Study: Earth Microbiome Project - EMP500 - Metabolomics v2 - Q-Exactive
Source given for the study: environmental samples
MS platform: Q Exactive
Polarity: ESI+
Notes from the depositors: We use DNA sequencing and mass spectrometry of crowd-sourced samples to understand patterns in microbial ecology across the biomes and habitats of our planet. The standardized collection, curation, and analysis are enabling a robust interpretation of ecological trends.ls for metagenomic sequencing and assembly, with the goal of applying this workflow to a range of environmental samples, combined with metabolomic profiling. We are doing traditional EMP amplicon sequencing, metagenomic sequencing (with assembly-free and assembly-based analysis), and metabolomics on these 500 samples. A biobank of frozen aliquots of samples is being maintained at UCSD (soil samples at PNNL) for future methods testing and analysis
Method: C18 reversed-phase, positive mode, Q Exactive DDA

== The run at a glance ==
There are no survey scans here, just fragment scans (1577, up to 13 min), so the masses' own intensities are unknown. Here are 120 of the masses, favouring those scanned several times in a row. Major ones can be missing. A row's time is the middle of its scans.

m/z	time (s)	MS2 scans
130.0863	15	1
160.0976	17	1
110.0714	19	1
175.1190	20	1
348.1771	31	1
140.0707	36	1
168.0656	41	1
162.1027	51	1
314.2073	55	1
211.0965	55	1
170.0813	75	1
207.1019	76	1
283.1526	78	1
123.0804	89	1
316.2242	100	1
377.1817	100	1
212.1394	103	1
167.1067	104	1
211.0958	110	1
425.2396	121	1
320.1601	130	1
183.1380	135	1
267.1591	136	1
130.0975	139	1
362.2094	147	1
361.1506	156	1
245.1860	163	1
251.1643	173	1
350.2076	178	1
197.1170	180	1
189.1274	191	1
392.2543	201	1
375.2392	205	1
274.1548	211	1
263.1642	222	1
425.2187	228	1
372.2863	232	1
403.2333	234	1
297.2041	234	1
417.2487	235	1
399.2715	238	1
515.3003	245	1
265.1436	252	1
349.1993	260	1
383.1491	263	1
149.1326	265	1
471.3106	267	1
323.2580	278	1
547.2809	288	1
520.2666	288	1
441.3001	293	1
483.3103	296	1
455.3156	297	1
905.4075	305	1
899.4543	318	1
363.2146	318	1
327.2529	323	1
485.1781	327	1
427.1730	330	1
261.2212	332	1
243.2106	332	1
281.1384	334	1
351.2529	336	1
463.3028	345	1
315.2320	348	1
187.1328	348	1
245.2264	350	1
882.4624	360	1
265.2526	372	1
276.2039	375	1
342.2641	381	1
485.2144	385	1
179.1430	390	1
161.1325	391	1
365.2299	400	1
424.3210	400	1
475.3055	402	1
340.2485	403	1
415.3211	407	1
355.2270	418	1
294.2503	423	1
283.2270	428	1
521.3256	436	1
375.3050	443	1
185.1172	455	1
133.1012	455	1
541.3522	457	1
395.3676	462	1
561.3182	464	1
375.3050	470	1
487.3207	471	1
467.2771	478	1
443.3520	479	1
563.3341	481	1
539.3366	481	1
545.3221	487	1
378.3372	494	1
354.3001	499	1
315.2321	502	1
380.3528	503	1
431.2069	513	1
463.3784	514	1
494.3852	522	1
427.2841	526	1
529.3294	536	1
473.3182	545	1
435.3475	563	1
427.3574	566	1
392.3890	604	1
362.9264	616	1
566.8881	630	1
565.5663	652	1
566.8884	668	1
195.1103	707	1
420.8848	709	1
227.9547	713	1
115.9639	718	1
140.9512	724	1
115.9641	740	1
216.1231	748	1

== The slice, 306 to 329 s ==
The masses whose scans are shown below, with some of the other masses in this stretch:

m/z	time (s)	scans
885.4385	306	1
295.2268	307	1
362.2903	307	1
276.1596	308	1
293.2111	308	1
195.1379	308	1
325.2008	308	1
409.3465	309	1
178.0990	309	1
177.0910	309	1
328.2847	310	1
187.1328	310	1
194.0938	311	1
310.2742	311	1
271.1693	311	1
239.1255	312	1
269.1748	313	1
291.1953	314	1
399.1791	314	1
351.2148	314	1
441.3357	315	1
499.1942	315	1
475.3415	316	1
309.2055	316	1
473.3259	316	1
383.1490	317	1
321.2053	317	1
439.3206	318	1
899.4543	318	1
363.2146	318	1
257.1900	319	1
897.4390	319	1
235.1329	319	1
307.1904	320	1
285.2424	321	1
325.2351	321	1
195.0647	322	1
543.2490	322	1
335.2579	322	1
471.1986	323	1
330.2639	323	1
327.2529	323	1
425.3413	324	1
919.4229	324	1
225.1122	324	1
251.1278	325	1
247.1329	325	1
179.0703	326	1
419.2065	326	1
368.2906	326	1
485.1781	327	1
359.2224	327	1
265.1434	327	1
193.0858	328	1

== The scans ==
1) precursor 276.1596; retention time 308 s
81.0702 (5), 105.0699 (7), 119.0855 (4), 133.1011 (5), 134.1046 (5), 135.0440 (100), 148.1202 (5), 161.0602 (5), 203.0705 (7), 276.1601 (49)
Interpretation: The ion is C16H22NO3+. Estimated probability 1.00. Likely class: Benzodioxoles.

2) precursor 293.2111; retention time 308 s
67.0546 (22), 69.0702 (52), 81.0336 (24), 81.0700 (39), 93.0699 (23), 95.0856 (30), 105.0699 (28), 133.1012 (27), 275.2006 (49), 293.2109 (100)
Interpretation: C18H29O3+; most likely C18H28O3 as [M+H]+. No structure assigned. Estimated probability 0.79. Likely class: Fatty Acyls.

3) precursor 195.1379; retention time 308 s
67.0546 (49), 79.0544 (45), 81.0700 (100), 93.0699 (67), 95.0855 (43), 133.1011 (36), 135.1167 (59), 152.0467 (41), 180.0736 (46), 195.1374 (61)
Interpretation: The ion is C12H19O2+. Estimated probability 1.00.

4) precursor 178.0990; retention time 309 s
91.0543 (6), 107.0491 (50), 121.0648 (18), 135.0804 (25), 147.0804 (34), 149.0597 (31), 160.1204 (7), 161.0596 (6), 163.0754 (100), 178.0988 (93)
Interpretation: Level 4: C11H14O2+.

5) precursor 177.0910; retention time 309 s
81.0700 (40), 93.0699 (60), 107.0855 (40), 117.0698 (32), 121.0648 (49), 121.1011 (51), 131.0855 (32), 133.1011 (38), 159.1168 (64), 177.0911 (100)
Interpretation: The ion is C11H13O2+. Estimated probability 1.00.
Candidates for C11H12O2 [M+H]+, with the chance of each:
- Cinnamyl acetate, CC(=O)OCC=Cc1ccccc1: 6%
- Allyl phenylacetate, C=CCOC(=O)Cc1ccccc1: 5%
- none of these: 89%

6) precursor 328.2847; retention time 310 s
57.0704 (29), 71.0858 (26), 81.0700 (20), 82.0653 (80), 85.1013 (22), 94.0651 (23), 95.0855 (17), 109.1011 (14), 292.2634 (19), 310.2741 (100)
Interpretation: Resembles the [M+H]+ spectrum of SPB 17:1;O2 (m/z 286.2741); the precursor differs by +C2H2O. 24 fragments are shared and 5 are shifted. So [M+H]+ of C19H37NO3. Treat the relationship as a lead only.

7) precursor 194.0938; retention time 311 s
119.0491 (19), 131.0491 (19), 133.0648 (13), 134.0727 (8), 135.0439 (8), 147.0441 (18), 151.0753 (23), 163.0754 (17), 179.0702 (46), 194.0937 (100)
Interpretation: Reads as calcium adduct ion (CaC5H18N2O3+). Estimated probability 0.54.

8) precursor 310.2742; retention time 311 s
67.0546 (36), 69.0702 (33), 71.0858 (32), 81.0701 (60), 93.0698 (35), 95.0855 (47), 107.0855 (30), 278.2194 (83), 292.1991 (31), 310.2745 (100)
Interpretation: Elutes with scan 6, and the two masses fit one molecule, C19H37NO3, as [M+H]+ there and [M+H-H2O]+ here. That would make the ion C19H36NO2+.

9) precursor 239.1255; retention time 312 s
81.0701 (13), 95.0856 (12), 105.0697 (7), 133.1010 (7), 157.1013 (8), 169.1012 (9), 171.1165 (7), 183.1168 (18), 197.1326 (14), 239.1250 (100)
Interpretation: C11H20NaO4+; most likely C11H20O4 as [M+Na]+. No structure assigned. Estimated probability 0.71.

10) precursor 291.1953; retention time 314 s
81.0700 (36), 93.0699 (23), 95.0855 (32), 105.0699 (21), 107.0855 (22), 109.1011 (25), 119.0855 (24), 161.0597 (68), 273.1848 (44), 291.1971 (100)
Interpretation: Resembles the [M+H-2H2O]+ spectrum of FA 18:2;O3 (m/z 293.2111); the precursor differs by -H2. (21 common, 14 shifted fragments) That gives C18H27O3+. Treat the relationship as a lead only.

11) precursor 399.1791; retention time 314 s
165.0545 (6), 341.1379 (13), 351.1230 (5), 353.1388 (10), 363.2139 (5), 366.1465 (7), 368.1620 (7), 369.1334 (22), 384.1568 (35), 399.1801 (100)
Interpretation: C23H27O6+; most likely C23H26O6 as [M+H]+. No structure assigned. Estimated probability 0.73.

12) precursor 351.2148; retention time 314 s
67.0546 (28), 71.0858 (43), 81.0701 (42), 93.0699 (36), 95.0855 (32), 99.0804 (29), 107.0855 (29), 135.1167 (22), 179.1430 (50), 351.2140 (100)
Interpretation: Best ion formula, uncertain: C18H32NaO5+. Estimated probability 0.57.

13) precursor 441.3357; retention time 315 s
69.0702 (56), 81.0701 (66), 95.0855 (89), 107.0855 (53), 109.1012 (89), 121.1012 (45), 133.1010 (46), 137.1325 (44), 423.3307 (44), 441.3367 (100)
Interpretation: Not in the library, but it fragments like Oleanolic acid (CC1(C)CCC2(C(=O)O)CCC3(C)C(=CCC4C5(C)CCC(O)C(C)(C)C5CCC43C)C2C1) offset by -16.0313 = -CH4. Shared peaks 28, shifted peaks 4. Formula C29H44O3, [M+H]+. The scaffold is a hypothesis.

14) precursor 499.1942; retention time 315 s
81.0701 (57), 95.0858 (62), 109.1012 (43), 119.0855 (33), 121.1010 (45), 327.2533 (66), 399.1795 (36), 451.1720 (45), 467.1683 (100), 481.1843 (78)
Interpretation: Best ion formula, uncertain: C25H32NaO9+. Estimated probability 0.53.

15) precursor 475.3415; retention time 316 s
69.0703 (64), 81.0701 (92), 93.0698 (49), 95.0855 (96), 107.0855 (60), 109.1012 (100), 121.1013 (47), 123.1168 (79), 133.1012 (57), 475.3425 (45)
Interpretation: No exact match. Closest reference: Ergosterol peroxide, CC(C)C(C)C=CC(C)C1CCC2C1(C)CCC1C23C=CC2(CC(O)CCC12C)OO3 ([M+H]+ 429.3363), shifted by +46.0055 (+CH2O2). (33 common, 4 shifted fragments) Likely C29H46O5, observed as [M+H]+. The link is tentative.

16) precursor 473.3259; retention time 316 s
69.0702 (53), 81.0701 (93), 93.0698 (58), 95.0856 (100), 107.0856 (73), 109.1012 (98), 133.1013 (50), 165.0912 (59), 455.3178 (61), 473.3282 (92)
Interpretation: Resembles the [M+H]+ spectrum of Ergosterol peroxide (CC(C)C(C)C=CC(C)C1CCC2C1(C)CCC1C23C=CC2(CC(O)CCC12C)OO3, m/z 429.3363); the precursor differs by +CO2. 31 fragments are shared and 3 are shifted. Likely C29H44O5, observed as [M+H]+. The scaffold is a hypothesis.

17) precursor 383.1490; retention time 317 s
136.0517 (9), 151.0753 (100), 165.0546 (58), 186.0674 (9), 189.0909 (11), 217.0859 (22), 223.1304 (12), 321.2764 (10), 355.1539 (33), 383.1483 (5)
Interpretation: The ion is C22H23O6+. Estimated probability 0.99.

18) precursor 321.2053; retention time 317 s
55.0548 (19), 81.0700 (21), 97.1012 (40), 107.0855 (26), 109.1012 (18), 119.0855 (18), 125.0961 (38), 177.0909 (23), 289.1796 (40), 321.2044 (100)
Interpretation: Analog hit: FA 18:3;O2 | [M+H-H2O]+ | delta +27.9949 | +CO. (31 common, 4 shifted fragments) Ion formula C19H29O4+. The scaffold is a hypothesis.

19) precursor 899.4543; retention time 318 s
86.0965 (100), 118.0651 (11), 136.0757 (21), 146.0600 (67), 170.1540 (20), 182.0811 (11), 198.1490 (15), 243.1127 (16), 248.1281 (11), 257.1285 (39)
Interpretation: Small ions: 170.1540 C10H20NO+, 136.0757 C8H10NO+, 118.0651 C8H8N+, 86.0965 C5H12N+. Commonly read as 136.0757 (tyrosine immonium), 86.0965 (leucine or isoleucine immonium), though other structures fit.

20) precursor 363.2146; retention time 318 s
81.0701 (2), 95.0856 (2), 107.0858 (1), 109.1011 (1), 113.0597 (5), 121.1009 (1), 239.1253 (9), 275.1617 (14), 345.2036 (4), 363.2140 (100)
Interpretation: C19H32NaO5+; most likely C19H32O5 as [M+Na]+. No structure assigned. Estimated probability 0.94.

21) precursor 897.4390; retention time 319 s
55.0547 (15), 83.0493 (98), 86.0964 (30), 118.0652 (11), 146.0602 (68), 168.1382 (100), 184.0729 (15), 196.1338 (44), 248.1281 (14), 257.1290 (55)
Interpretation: Small ions: 168.1382 C10H18NO+, 118.0652 C8H8N+, 86.0964 C5H12N+, 83.0493 C5H7O+.

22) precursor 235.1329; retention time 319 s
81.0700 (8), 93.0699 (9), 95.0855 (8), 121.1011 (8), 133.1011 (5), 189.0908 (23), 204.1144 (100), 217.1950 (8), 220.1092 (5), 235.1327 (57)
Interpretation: The ion is C14H19O3+. Estimated probability 1.00.

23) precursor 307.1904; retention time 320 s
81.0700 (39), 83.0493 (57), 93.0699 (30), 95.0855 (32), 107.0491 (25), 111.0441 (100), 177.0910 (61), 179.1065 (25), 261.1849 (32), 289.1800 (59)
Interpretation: Tentatively the lipid FA 18:5;O2 (C18H26O4, [M+H]+). Estimated probability 0.51.

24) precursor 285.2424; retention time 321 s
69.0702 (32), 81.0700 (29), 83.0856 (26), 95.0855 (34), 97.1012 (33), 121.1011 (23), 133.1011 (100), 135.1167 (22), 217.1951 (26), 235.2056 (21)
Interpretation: The ion is C17H33O3+. Estimated probability 1.00. Likely class: Fatty Acyls.

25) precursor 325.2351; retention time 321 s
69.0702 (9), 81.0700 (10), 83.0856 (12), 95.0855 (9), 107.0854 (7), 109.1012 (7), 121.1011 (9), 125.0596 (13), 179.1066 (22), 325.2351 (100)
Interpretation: Small ions: 125.0596 C7H9O2+, 95.0855 C7H11+, 83.0856 C6H11+, 81.0700 C6H9+, 69.0702 C5H9+.

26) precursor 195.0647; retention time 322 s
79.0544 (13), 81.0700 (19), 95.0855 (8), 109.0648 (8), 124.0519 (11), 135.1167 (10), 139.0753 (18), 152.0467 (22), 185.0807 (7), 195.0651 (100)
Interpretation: Tentatively 3,4,5-Trimethoxybenzoic acid, COc1cc(C(=O)O)cc(OC)c1OC (C10H12O5, [M+H-H2O]+). Estimated probability 0.51.
Candidates for C10H12O5 [M+H-H2O]+, with the chance of each:
- 3,4,5-Trimethoxybenzoic acid, COc1cc(C(=O)O)cc(OC)c1OC: 51%
- none of these: 49%

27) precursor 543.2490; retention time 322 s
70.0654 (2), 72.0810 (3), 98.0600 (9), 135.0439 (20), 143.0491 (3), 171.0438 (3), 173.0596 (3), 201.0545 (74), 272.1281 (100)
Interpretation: The ion is C32H35N2O6+. Estimated probability 1.00. Likely class: Benzodioxoles.

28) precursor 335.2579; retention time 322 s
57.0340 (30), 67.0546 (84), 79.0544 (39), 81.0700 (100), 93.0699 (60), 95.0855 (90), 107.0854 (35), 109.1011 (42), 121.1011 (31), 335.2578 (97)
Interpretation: Tentatively the lipid MG 18:3 (C21H36O4, [M+H-H2O]+). Estimated probability 0.69.

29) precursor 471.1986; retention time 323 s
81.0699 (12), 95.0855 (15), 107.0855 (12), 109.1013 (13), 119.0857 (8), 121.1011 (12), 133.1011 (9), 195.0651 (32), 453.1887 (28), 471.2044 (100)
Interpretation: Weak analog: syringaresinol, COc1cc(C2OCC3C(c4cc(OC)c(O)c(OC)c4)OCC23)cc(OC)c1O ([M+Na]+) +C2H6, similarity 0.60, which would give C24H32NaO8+. Formula candidates: C19H36O11P+ 0.55; C24H32NaO8+ 0.23. Top candidate: [M+H]+ of C19H35O11P. Losses from the precursor: H2O to 453.1887. Small ions: 119.0857 C9H11+, 109.1013 C8H13+, 107.0855 C8H11+, 95.0855 C7H11+, 81.0699 C6H9+.

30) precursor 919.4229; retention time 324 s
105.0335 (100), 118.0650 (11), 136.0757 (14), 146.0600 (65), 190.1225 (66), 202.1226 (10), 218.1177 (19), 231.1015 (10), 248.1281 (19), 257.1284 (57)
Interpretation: Small ions: 136.0757 C8H10NO+, 118.0650 C8H8N+.

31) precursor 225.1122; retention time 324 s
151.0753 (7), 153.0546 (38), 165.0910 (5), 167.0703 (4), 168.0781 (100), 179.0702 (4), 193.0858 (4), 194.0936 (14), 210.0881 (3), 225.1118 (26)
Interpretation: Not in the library, but it fragments like 3',5'-Dimethoxy-4'-hydroxyacetophenone (COc1cc(C(C)=O)cc(OC)c1O) offset by +28.0313 = +C2H4. (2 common, 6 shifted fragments) So [M+H]+ of C12H16O4. Treat the relationship as a lead only.

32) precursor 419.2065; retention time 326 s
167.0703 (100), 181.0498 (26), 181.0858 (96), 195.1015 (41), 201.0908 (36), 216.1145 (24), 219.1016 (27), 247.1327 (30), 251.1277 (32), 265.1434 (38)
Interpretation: Level 3: related to the [M+H]+ ion of Fragransin B2, COc1cc(C2OC(c3cc(OC)c(O)c(OC)c3)C(C)C2C)cc(OC)c1O, with +CH2 (+14.0157 Da). 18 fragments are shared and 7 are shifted. Likely C23H30O7, observed as [M+H]+. The link is tentative.

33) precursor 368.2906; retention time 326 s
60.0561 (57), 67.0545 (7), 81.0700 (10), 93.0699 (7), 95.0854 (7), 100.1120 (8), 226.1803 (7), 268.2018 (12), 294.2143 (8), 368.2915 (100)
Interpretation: Best ion formula, uncertain: C20H38N3O3+. Estimated probability 0.70.

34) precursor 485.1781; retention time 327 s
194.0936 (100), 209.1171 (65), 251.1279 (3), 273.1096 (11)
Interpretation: Formula candidates: C24H30NaO9+ 0.66. Top candidate: [M+Na]+ of C24H30O9.

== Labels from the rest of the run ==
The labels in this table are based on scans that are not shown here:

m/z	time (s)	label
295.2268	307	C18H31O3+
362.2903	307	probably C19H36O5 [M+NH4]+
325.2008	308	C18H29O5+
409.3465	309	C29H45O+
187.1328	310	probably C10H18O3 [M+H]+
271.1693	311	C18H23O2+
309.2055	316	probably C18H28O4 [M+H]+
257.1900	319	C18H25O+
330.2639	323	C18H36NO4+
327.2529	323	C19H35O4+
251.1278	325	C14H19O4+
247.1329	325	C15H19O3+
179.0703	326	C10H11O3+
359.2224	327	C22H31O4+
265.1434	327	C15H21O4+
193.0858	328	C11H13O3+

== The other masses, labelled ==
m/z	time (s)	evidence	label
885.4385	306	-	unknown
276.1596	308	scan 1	C16H22NO3+
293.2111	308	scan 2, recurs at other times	probably C18H28O3 [M+H]+ (perhaps background, or a peak's tail)
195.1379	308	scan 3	C12H19O2+
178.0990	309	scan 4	C11H14O2+
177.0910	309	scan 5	C11H13O2+
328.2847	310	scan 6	probably C19H37NO3 [M+H]+
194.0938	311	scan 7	probably a calcium adduct ion
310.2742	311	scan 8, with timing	probably [M+H-H2O]+ of the molecule that gives 328.2847 (C19H37NO3)
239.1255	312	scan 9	probably C11H20O4 [M+Na]+
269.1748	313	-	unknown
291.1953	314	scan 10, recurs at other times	C18H27O3+ (perhaps background, or a peak's tail)
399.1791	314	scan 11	probably C23H26O6 [M+H]+
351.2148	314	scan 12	tentatively C18H32NaO5+
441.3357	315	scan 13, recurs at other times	probably C29H44O3 [M+H]+ (perhaps background, or a peak's tail)
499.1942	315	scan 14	tentatively C25H32NaO9+
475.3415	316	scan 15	probably C29H46O5 [M+H]+
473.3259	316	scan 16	probably C29H44O5 [M+H]+
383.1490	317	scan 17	C22H23O6+
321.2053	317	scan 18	C19H29O4+
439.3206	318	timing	probably [M+H-2H2O]+ of the molecule that gives 475.3415 (C29H46O5)
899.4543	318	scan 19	unknown
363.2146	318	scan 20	probably C19H32O5 [M+Na]+
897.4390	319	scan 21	unknown
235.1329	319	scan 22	C14H19O3+
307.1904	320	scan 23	tentatively FA 18:5;O2, C18H26O4 [M+H]+
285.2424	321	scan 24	C17H33O3+
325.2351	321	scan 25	unknown
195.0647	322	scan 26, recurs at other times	tentatively 3,4,5-Trimethoxybenzoic acid, C10H12O5 [M+H-H2O]+ (perhaps background, or a peak's tail)
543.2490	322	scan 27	C32H35N2O6+
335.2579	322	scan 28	tentatively MG 18:3, C21H36O4 [M+H-H2O]+
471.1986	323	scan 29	unknown
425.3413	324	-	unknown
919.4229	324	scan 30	unknown
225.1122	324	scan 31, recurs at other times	probably C12H16O4 [M+H]+ (perhaps background, or a peak's tail)
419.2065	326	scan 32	probably C23H30O7 [M+H]+
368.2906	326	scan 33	tentatively C20H38N3O3+
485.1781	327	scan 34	unknown

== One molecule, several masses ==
- At 310 s, 2 masses probably come from one molecule, C19H37NO3: 328.2847 [M+H]+ and 310.2742 [M+H-H2O]+.
- At 316 s, 2 masses probably come from one molecule, C29H46O5: 475.3415 [M+H]+ and 439.3206 [M+H-2H2O]+.